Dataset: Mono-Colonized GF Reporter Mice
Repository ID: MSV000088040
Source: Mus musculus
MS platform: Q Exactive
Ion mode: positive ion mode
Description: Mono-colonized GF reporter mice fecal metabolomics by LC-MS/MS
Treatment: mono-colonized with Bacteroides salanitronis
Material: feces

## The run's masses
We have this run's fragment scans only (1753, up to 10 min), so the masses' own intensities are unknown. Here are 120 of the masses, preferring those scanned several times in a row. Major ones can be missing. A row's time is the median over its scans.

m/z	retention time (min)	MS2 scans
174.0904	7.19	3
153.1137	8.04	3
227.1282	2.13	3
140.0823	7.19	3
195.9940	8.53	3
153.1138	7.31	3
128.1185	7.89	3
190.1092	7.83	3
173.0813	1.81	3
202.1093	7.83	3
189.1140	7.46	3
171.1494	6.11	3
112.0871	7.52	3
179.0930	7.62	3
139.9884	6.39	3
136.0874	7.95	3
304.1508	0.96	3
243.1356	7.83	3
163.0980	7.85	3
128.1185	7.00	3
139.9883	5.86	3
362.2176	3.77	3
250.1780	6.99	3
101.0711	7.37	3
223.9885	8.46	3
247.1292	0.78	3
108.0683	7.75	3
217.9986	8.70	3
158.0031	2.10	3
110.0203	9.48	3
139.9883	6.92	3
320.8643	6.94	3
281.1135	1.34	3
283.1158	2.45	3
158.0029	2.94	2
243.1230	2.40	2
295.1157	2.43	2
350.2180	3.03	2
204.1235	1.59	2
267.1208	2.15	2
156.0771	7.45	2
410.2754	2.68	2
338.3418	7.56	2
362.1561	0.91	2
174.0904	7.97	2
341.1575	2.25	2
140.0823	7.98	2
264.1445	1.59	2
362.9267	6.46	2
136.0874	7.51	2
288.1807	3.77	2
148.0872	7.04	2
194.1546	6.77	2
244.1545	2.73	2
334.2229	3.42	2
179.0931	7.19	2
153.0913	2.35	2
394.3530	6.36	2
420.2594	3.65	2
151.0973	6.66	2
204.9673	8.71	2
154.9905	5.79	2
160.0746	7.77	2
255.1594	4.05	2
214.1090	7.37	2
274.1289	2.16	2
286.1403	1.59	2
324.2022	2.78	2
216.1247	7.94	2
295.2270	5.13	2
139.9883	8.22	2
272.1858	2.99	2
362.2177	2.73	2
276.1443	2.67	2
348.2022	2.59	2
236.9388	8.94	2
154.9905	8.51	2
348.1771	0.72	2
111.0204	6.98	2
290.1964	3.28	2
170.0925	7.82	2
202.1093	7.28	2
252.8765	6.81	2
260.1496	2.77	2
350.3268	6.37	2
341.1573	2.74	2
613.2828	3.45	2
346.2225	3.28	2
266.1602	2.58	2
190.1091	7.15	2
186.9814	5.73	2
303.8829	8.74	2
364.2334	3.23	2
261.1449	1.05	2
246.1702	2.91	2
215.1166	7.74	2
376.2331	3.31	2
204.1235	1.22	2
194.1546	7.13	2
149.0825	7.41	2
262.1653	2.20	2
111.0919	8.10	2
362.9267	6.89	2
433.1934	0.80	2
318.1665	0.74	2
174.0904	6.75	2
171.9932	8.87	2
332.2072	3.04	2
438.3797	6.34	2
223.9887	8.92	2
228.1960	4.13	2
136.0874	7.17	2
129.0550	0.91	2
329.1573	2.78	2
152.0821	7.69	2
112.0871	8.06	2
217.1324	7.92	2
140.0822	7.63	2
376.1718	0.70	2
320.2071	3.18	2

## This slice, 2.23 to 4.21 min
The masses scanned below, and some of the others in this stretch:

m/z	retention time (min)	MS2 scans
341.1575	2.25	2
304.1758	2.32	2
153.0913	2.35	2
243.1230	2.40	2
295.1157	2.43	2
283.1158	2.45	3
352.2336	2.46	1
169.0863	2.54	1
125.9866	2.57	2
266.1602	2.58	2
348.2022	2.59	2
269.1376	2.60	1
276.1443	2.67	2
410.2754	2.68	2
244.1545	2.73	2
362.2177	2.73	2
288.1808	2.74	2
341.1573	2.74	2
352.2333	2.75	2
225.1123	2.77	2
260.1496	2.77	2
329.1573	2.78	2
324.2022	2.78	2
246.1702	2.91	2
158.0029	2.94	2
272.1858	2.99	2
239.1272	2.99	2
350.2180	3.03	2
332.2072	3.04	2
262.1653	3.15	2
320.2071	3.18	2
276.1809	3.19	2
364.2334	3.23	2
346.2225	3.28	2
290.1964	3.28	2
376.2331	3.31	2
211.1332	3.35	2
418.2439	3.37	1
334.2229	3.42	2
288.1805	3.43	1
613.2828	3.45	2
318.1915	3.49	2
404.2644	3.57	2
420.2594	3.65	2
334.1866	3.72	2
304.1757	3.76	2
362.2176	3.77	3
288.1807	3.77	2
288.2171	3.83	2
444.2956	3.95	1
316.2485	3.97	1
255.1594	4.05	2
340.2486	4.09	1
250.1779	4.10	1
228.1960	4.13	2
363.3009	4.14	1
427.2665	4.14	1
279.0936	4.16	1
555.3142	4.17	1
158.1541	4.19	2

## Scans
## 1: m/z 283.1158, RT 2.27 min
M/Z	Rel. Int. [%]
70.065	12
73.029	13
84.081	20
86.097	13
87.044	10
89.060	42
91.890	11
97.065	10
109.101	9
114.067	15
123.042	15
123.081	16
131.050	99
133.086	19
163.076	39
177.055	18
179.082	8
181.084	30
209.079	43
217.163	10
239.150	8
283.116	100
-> By mass alone: 133.086 C6H13O3+, 123.081 C8H11O+, 114.067 C4H8N3O+, 109.101 C8H13+, 97.065 C6H9O+, 89.060 C4H9O2+, 87.044 C4H7O2+, 86.097 C5H12N+, 84.081 C5H10N+, 73.029 C3H5O2+, 70.065 C4H8N+. Possible markers: 133.086 (polyethylene glycol unit), 89.060 (polyethylene glycol unit), 84.081 (lysine or pipecolate immonium).

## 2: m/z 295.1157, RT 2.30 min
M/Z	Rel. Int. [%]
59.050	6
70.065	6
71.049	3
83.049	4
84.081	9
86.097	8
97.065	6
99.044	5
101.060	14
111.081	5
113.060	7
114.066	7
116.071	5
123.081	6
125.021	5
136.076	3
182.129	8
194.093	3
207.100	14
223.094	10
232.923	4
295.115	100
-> By mass alone: 136.076 C8H10NO+, 123.081 C8H11O+, 116.071 C5H10NO2+, 114.066 C4H8N3O+, 113.060 C6H9O2+, 111.081 C7H11O+, 101.060 C5H9O2+, 99.044 C5H7O2+, 97.065 C6H9O+, 86.097 C5H12N+, 84.081 C5H10N+, 83.049 C5H7O+, 71.049 C4H7O+, 70.065 C4H8N+, 59.050 C3H7O+. Possible markers: 136.076 (tyrosine immonium), 86.097 (leucine or isoleucine immonium), 84.081 (lysine or pipecolate immonium). Formula candidates: C11H15N6O4+, score 0.45.

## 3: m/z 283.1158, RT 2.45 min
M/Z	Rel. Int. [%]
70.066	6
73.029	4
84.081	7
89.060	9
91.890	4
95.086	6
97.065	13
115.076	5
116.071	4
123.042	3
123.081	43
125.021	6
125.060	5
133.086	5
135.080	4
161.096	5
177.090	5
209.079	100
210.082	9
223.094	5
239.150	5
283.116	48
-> Ion C12H20NaO6+, likely [M+Na]+ of C12H20O6; structure open. Confidence 0.83.
Peaks:
283.116 C12H20NaO6+ (precursor)
223.094 C10H16NaO4+ (C2H4O2 lost)
209.079 C9H14NaO4+ (C3H6O2 lost)
177.090 C9H14NaO2+
161.096 C11H13O+
133.086 C6H13O3+
125.060 C7H9O2+
125.021 C4H6NaO3+
123.081 C8H11O+
115.076 C6H11O2+
97.065 C6H9O+
95.086 C7H11+
89.060 C4H9O2+
Chance of each structure for C12H20O6 [M+Na]+:
0.06 Cinbotolide D, CC1C(=O)OC(C)(C2OC(C)(O)C(O)C2C)C1O
0.06 1,2,3-tripropanoylglycerol, CCC(=O)OCC(COC(=O)CC)OC(=O)CC
0.88 none of these

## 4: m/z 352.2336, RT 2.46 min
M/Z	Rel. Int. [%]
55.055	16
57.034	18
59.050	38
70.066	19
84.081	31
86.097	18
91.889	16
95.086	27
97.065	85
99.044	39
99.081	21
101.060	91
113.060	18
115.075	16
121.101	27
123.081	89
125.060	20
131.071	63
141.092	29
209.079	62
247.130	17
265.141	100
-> The ion is C16H34NO7+. Confidence 0.96.
Peaks:
141.092 C8H13O2+
131.071 C6H11O3+
125.060 C7H9O2+
123.081 C8H11O+
121.101 C9H13+
115.075 C6H11O2+
113.060 C6H9O2+
101.060 C5H9O2+
99.081 C6H11O+
99.044 C5H7O2+
97.065 C6H9O+
95.086 C7H11+
59.050 C3H7O+
57.034 C3H5O+
55.055 C4H7+

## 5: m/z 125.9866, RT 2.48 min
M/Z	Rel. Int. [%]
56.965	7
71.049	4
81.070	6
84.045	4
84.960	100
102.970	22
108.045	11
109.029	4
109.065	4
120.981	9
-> Likely calcium adduct ion: CaC3H4NO2+. Confidence 0.65.

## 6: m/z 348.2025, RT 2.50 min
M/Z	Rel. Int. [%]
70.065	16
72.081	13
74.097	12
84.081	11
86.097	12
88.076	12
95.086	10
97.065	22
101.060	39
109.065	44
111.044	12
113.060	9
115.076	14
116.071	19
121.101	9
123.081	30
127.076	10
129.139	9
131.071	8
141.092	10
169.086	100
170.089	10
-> Ion C16H30NO7+, likely [M+NH4]+ of C16H26O7; structure open. Confidence 0.78.
Peaks:
169.086 C9H13O3+
141.092 C8H13O2+
131.071 C6H11O3+
127.076 C7H11O2+
123.081 C8H11O+
121.101 C9H13+
115.076 C6H11O2+
113.060 C6H9O2+
111.044 C6H7O2+
109.065 C7H9O+
101.060 C5H9O2+
97.065 C6H9O+
95.086 C7H11+

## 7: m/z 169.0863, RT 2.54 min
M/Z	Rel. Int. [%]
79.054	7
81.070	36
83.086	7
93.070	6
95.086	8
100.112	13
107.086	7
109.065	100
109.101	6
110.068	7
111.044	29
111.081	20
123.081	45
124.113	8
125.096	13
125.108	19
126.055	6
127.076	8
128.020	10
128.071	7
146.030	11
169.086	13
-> Ion C9H13O3+, likely [M+H]+ of C9H12O3; structure open. Confidence 0.81.
Peaks:
169.086 C9H13O3+ (precursor)
127.076 C7H11O2+ (C2H2O lost)
125.096 C8H13O+ (CO2 lost)
123.081 C8H11O+ (CH2O2 lost)
111.081 C7H11O+ (C2H2O2 lost)
111.044 C6H7O2+ (C3H6O lost)
109.065 C7H9O+ (C2H4O2 lost)
107.086 C8H11+ (CH2O3 lost)
95.086 C7H11+ (C2H2O3 lost)
93.070 C7H9+ (C2H4O3 lost)
83.086 C6H11+ (C3H2O3 lost)
81.070 C6H9+ (C3H4O3 lost)
79.054 C6H7+ (C3H6O3 lost)
Chance of each structure for C9H12O3 [M+H]+:
0.09 3-methyl-2-(3-oxobutyl)-2H-furan-5-one, CC(=O)CCC1OC(=O)C=C1C
0.05 3,5-dimethyl-5-(2-oxopropyl)furan-2-one, CC(=O)CC1(C)C=C(C)C(=O)O1
0.04 CC(=O)CCC1=C(C)COC1=O (in silico)
0.82 none of these

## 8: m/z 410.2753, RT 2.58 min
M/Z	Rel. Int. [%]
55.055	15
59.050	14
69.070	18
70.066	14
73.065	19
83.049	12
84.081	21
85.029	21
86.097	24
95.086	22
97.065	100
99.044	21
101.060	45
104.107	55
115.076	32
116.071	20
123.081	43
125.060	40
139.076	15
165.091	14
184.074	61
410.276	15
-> By mass alone: 125.060 C7H9O2+, 123.081 C8H11O+, 116.071 C5H10NO2+, 115.076 C6H11O2+, 104.107 C5H14NO+, 101.060 C5H9O2+, 99.044 C5H7O2+, 97.065 C6H9O+, 95.086 C7H11+, 86.097 C5H12N+, 85.029 C4H5O2+, 84.081 C5H10N+, 83.049 C5H7O+, 73.065 C4H9O+, 70.066 C4H8N+, 69.070 C5H9+, 59.050 C3H7O+, 55.055 C4H7+. Possible markers: 104.107 (choline), 84.081 (lysine or pipecolate immonium).

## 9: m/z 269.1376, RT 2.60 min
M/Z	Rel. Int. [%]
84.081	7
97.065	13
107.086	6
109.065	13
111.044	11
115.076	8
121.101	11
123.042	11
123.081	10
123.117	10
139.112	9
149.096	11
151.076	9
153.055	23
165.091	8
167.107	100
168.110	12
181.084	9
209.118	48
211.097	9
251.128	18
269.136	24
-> Best ion formula, uncertain: C14H21O5+. This ion alone may not settle the call. Confidence 0.79.
Peaks:
269.136 C14H21O5+ (precursor)
251.128 C14H19O4+ (H2O lost)
211.097 C11H15O4+ (C3H6O lost)
209.118 C12H17O3+ (C2H4O2 lost)
167.107 C10H15O2+
165.091 C10H13O2+
153.055 C8H9O3+
151.076 C9H11O2+
149.096 C10H13O+
139.112 C9H15O+
123.117 C9H15+
123.081 C8H11O+
121.101 C9H13+
115.076 C6H11O2+
111.044 C6H7O2+
109.065 C7H9O+
107.086 C8H11+
97.065 C6H9O+

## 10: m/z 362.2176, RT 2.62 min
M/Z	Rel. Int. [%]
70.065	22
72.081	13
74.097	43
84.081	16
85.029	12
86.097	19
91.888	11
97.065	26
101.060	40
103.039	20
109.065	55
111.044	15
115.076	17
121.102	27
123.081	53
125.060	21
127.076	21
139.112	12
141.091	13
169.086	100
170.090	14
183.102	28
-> Best ion formula, uncertain: C17H32NO7+. Confidence 0.80.
Peaks:
183.102 C10H15O3+
169.086 C9H13O3+
141.091 C8H13O2+
139.112 C9H15O+
127.076 C7H11O2+
125.060 C7H9O2+
123.081 C8H11O+
121.102 C9H13+
115.076 C6H11O2+
111.044 C6H7O2+
109.065 C7H9O+
103.039 C4H7O3+
101.060 C5H9O2+
97.065 C6H9O+
85.029 C4H5O2+

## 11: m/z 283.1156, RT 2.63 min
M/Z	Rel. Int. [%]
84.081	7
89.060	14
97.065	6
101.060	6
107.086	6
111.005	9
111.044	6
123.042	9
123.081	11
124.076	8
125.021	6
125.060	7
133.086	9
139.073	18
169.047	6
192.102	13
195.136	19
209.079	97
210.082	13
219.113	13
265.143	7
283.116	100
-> Ion C12H20NaO6+, likely [M+Na]+ of C12H20O6; structure open. Confidence 0.84.
Peaks:
283.116 C12H20NaO6+ (precursor)
209.079 C9H14NaO4+ (C3H6O2 lost)
195.136 C10H20NaO2+ (C2O4 lost)
169.047 C6H10NaO4+
139.073 C6H12NaO2+
133.086 C6H13O3+
125.060 C7H9O2+
125.021 C4H6NaO3+
123.081 C8H11O+
123.042 C5H8NaO2+
111.044 C6H7O2+
111.005 C3H4NaO3+
107.086 C8H11+
101.060 C5H9O2+
97.065 C6H9O+
89.060 C4H9O2+

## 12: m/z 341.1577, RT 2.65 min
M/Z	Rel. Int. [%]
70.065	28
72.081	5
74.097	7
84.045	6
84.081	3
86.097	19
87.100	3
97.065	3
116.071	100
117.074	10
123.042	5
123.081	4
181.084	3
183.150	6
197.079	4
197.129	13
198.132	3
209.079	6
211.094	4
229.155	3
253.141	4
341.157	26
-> By mass alone: 116.071 C5H10NO2+, 86.097 C5H12N+, 84.045 C4H6NO+, 74.097 C4H12N+, 70.065 C4H8N+. Possible markers: 86.097 (leucine or isoleucine immonium), 70.065 (proline immonium).

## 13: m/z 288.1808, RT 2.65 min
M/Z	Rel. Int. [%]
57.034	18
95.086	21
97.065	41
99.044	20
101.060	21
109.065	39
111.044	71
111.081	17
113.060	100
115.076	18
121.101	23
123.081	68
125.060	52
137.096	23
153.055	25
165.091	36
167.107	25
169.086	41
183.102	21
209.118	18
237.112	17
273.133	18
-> Ion C14H26NO5+, likely [M+NH4]+ of C14H22O5; structure open. Confidence 0.77.
Peaks:
209.118 C12H17O3+
183.102 C10H15O3+
169.086 C9H13O3+
167.107 C10H15O2+
153.055 C8H9O3+
137.096 C9H13O+
125.060 C7H9O2+
123.081 C8H11O+
121.101 C9H13+
115.076 C6H11O2+
113.060 C6H9O2+
111.081 C7H11O+
111.044 C6H7O2+
109.065 C7H9O+
101.060 C5H9O2+
99.044 C5H7O2+
97.065 C6H9O+
95.086 C7H11+
57.034 C3H5O+

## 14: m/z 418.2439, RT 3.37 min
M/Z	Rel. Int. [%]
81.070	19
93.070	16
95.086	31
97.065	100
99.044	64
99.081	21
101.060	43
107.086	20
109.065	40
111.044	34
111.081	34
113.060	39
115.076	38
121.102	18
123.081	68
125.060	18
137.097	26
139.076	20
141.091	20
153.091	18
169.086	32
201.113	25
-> Best ion formula, uncertain: C20H36NO8+. Confidence 0.80.
Peaks:
201.113 C10H17O4+
169.086 C9H13O3+
153.091 C9H13O2+
141.091 C8H13O2+
139.076 C8H11O2+
137.097 C9H13O+
125.060 C7H9O2+
123.081 C8H11O+
121.102 C9H13+
115.076 C6H11O2+
113.060 C6H9O2+
111.081 C7H11O+
111.044 C6H7O2+
109.065 C7H9O+
107.086 C8H11+
101.060 C5H9O2+
99.081 C6H11O+
99.044 C5H7O2+
97.065 C6H9O+
95.086 C7H11+
93.070 C7H9+
81.070 C6H9+

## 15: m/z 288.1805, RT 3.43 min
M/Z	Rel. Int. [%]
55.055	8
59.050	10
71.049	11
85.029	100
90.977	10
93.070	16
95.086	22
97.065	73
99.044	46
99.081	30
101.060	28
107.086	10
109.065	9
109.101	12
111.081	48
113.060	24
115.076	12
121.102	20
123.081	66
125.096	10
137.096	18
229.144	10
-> [M+H]+ of CAR 7:1;O, C14H25NO5 (rule-based lipid annotation). The places of the oxygens and of any double bond are not determined.
Peaks:
229.144 C12H21O4+ (C2H5NO lost)
137.096 C9H13O+
125.096 C8H13O+
123.081 C8H11O+
121.102 C9H13+
115.076 C6H11O2+
113.060 C6H9O2+
111.081 C7H11O+
109.101 C8H13+
109.065 C7H9O+
107.086 C8H11+
101.060 C5H9O2+
99.081 C6H11O+
99.044 C5H7O2+
97.065 C6H9O+
95.086 C7H11+
93.070 C7H9+
85.029 C4H5O2+
71.049 C4H7O+
59.050 C3H7O+
55.055 C4H7+

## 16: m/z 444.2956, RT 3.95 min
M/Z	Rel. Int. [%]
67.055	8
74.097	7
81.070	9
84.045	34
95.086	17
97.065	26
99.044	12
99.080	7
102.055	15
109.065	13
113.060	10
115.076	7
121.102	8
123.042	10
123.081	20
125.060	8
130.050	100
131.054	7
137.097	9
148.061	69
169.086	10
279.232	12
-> Ion C23H42NO7+, likely [M+H]+ of C23H41NO7; structure open. Confidence 0.96. Class: Carboxylic acids and derivatives.
Peaks:
279.232 C18H31O2+
169.086 C9H13O3+
148.061 C5H10NO4+
137.097 C9H13O+
130.050 C5H8NO3+
125.060 C7H9O2+
123.081 C8H11O+
121.102 C9H13+
115.076 C6H11O2+
113.060 C6H9O2+
109.065 C7H9O+
102.055 C4H8NO2+
99.080 C6H11O+
99.044 C5H7O2+
97.065 C6H9O+
95.086 C7H11+
84.045 C4H6NO+
81.070 C6H9+
74.097 C4H12N+
67.055 C5H7+
Chance of each structure for C23H41NO7 [M+H]+:
0.26 2-(17-carboxyheptadecanoylamino)pentanedioic acid, O=C(O)CCCCCCCCCCCCCCCCC(=O)NC(CCC(=O)O)C(=O)O
0.04 O=C(O)CCC(NC(=O)CCCCCCCC1OC1CCCCCCCCO)C(=O)O (in silico)
0.70 none of these

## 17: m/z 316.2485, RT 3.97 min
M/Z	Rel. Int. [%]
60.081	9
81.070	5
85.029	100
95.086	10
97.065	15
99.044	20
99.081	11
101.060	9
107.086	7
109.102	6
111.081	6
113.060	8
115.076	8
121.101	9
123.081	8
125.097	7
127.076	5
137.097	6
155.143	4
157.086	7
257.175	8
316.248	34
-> Fragments are those of a acylcarnitine. Mass fits CAR 10:0, C17H33NO4, as [M+H]+.
Peaks:
316.248 C17H34NO4+ (precursor)
257.175 C14H25O4+ (C3H9N lost)
157.086 C8H13O3+
155.143 C10H19O+
137.097 C9H13O+
127.076 C7H11O2+
125.097 C8H13O+
123.081 C8H11O+
121.101 C9H13+
115.076 C6H11O2+
113.060 C6H9O2+
111.081 C7H11O+
109.102 C8H13+
107.086 C8H11+
101.060 C5H9O2+
99.081 C6H11O+
99.044 C5H7O2+
97.065 C6H9O+
95.086 C7H11+
85.029 C4H5O2+
81.070 C6H9+
60.081 C3H10N+

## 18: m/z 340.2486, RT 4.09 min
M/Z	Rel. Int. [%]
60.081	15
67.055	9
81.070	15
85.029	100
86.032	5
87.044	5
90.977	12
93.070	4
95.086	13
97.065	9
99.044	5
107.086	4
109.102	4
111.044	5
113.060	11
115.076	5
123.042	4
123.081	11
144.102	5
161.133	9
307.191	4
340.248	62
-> acylcarnitine; CAR 12:2; C19H33NO4; [M+H]+.
Peaks:
340.248 C19H34NO4+ (precursor)
161.133 C12H17+
144.102 C7H14NO2+
123.081 C8H11O+
115.076 C6H11O2+
113.060 C6H9O2+
111.044 C6H7O2+
109.102 C8H13+
107.086 C8H11+
99.044 C5H7O2+
97.065 C6H9O+
95.086 C7H11+
93.070 C7H9+
87.044 C4H7O2+
85.029 C4H5O2+
81.070 C6H9+
67.055 C5H7+
60.081 C3H10N+

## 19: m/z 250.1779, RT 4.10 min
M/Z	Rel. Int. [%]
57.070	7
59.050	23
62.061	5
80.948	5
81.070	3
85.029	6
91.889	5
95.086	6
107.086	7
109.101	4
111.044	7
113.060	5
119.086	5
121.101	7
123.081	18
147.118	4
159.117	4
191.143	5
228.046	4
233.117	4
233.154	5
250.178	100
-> Tentatively 13-aminotridec-8-enoic acid, NCCCCC=CCCCCCCC(=O)O or a related isomer (C13H25NO2, [M+Na]+). Confidence 0.61. Class: Fatty Acyls. This ion alone may not settle the call.
Peaks:
250.178 C13H25NNaO2+ (precursor)
191.143 C13H19O+
159.117 C12H15+
147.118 C11H15+
123.081 C8H11O+
121.101 C9H13+
119.086 C9H11+
113.060 C6H9O2+
111.044 C6H7O2+
109.101 C8H13+
107.086 C8H11+
95.086 C7H11+
85.029 C4H5O2+
81.070 C6H9+
62.061 C2H8NO+
59.050 C3H7O+
57.070 C4H9+

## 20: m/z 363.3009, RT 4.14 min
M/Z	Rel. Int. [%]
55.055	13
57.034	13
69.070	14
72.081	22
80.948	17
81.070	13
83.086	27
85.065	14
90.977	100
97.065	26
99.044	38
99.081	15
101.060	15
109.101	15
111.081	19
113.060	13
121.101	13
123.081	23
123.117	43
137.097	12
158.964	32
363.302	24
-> Ion C22H39N2O2+, likely [M+H]+ of C22H38N2O2; structure open. This scan alone may not settle the call. Confidence 0.72.
Peaks:
363.302 C22H39N2O2+ (precursor)
137.097 C9H13O+
123.117 C9H15+
123.081 C8H11O+
121.101 C9H13+
113.060 C6H9O2+
111.081 C7H11O+
109.101 C8H13+
101.060 C5H9O2+
99.081 C6H11O+
99.044 C5H7O2+
97.065 C6H9O+
85.065 C5H9O+
83.086 C6H11+
81.070 C6H9+
72.081 C4H10N+
69.070 C5H9+
57.034 C3H5O+
55.055 C4H7+

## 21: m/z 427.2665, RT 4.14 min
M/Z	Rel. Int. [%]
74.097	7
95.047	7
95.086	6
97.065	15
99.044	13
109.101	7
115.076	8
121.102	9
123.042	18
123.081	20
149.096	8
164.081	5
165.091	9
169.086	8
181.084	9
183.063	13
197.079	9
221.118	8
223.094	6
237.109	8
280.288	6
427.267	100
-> Ion C21H40NaO7+, likely [M+Na]+ of C21H40O7; structure open. This ion alone may not settle the call. Confidence 0.79.
Peaks:
427.267 C21H40NaO7+ (precursor)
237.109 C11H18NaO4+
223.094 C10H16NaO4+
221.118 C13H17O3+
197.079 C8H14NaO4+
183.063 C7H12NaO4+
181.084 C8H14NaO3+
169.086 C9H13O3+
165.091 C10H13O2+
149.096 C10H13O+
123.081 C8H11O+
123.042 C5H8NaO2+
121.102 C9H13+
115.076 C6H11O2+
109.101 C8H13+
99.044 C5H7O2+
97.065 C6H9O+
95.086 C7H11+
95.047 C4H8NaO+

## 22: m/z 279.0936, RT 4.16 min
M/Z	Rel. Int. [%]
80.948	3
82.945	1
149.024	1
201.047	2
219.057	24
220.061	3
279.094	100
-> Best ion formula, uncertain: C18H16OP+.

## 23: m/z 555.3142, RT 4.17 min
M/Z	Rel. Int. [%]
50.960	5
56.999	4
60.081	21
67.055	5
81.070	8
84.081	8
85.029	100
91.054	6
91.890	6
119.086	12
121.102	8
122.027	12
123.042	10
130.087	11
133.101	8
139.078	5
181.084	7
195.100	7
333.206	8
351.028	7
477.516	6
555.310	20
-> Best ion formula, uncertain: C28H47N2O7S+. Confidence 0.59.
Peaks:
555.310 C28H47N2O7S+ (precursor)
333.206 C20H29O4+
133.101 C10H13+
130.087 C6H12NO2+
122.027 C3H8NO2S+
121.102 C9H13+
119.086 C9H11+
91.054 C7H7+
85.029 C4H5O2+
84.081 C5H10N+
81.070 C6H9+
67.055 C5H7+
60.081 C3H10N+

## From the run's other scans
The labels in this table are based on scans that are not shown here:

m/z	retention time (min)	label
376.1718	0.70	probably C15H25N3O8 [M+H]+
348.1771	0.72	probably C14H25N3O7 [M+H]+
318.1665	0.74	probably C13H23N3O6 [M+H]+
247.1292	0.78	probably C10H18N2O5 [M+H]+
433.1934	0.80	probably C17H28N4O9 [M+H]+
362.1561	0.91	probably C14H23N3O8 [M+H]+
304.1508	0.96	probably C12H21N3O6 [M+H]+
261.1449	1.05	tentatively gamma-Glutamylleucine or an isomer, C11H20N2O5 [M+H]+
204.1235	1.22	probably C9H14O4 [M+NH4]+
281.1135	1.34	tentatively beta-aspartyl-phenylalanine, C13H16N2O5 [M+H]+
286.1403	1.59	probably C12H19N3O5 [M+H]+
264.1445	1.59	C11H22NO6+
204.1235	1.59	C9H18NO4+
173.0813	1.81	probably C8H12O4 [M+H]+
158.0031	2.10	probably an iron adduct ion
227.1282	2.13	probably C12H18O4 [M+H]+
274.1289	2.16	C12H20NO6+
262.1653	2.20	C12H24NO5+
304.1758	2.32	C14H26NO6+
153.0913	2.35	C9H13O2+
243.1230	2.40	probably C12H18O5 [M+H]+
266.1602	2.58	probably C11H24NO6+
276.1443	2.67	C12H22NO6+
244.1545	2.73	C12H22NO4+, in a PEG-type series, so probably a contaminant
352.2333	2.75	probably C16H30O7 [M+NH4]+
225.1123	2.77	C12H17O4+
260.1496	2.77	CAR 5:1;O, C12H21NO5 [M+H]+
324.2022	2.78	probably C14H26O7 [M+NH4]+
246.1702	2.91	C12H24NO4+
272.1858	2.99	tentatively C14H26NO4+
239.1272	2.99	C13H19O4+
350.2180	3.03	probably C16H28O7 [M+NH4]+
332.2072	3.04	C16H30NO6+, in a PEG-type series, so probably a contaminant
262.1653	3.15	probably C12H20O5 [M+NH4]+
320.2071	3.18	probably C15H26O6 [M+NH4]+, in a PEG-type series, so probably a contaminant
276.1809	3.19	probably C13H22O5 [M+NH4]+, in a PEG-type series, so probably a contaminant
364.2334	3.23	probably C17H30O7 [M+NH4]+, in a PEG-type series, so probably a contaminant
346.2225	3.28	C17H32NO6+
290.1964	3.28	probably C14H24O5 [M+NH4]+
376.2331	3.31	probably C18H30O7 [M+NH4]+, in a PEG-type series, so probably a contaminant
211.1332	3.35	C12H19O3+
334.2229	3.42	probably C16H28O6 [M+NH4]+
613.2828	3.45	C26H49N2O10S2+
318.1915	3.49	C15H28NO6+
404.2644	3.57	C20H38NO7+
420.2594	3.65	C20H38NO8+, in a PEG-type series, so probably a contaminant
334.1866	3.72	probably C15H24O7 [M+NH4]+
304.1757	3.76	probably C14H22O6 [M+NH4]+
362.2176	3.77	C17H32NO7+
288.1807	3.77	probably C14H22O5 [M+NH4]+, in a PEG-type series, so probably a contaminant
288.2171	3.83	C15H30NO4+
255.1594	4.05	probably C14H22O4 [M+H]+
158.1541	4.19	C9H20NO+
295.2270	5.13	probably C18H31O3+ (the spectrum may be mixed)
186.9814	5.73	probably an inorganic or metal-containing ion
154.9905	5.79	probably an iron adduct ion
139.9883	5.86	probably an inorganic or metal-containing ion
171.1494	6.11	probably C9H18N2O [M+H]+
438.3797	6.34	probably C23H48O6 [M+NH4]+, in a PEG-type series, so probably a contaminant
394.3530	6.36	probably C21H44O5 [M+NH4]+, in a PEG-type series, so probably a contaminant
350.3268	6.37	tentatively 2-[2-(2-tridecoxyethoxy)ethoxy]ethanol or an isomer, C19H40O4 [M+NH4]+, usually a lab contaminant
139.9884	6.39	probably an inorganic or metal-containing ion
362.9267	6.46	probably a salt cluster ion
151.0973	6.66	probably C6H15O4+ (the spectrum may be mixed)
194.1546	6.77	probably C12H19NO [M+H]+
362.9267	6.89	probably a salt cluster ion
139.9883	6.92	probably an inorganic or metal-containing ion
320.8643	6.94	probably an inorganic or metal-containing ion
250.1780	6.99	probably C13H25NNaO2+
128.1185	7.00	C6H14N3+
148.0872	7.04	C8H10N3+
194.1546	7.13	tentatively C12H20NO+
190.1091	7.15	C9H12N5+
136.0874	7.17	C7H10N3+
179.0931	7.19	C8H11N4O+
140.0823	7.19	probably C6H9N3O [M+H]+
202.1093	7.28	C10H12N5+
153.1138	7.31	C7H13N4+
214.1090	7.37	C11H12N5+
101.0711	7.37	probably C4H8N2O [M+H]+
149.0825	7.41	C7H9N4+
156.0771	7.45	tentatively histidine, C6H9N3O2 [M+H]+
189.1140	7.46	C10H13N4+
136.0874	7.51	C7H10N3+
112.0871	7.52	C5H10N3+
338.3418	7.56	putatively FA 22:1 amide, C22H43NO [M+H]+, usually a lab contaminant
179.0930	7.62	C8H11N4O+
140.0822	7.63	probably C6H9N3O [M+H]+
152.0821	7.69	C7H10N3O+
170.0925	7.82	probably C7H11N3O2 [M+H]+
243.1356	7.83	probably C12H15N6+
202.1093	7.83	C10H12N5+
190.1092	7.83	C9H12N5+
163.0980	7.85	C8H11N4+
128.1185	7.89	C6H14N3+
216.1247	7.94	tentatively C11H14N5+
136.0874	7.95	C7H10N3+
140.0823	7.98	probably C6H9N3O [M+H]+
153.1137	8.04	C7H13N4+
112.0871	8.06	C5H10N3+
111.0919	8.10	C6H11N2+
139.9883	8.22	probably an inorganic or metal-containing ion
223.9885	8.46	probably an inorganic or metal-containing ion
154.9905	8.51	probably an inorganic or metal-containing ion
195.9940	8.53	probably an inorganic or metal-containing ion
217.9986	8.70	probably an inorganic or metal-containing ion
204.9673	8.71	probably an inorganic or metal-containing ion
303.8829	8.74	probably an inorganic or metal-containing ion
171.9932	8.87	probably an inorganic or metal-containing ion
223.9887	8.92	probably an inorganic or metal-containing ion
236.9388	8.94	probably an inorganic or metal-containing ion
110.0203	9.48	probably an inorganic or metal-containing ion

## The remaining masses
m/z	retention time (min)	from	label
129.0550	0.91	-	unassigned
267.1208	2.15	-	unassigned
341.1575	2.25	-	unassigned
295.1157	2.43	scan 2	unassigned
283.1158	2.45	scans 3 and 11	probably C12H20O6 [M+Na]+
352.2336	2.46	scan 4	C16H34NO7+
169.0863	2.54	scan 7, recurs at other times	probably C9H12O3 [M+H]+ (perhaps background, or a peak's tail)
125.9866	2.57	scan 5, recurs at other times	probably a calcium adduct ion (perhaps background, or a peak's tail)
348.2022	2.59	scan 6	probably C16H26O7 [M+NH4]+
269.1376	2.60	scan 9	tentatively C14H21O5+
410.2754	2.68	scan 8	unassigned
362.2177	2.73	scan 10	tentatively C17H32NO7+
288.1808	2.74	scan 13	probably C14H22O5 [M+NH4]+, in a PEG-type series, so probably a contaminant
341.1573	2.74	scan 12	unassigned
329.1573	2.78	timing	probably [M+Na]+ of the molecule that gives 324.2022 (C14H26O7)
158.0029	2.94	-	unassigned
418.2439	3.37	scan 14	tentatively C20H36NO8+
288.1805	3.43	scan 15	CAR 7:1;O, C14H25NO5 [M+H]+, though it lies in a PEG-type series
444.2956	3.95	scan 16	probably C23H41NO7 [M+H]+
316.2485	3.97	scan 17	CAR 10:0, C17H33NO4 [M+H]+
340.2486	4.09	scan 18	CAR 12:2, C19H33NO4 [M+H]+
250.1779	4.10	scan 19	tentatively 13-aminotridec-8-enoic acid or an isomer, C13H25NO2 [M+Na]+
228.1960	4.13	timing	probably [M+H]+ of the molecule that gives 250.1779 (tentatively 13-aminotridec-8-enoic acid or an isomer)
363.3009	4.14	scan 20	probably C22H38N2O2 [M+H]+
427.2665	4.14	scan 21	probably C21H40O7 [M+Na]+
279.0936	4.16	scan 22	tentatively C18H16OP+
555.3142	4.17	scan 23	tentatively C28H47N2O7S+
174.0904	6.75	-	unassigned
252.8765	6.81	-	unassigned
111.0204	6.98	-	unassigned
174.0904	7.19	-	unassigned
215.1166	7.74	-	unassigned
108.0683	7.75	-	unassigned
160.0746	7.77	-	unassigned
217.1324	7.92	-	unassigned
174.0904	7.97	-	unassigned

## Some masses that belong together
- At 2.78 min, 2 masses probably come from one molecule, C14H26O7: 324.2022 [M+NH4]+ and 329.1573 [M+Na]+.
- At 4.10 min, 2 masses probably come from one molecule, tentatively 13-aminotridec-8-enoic acid or an isomer (C13H25NO2): 250.1779 [M+Na]+ and 228.1960 [M+H]+.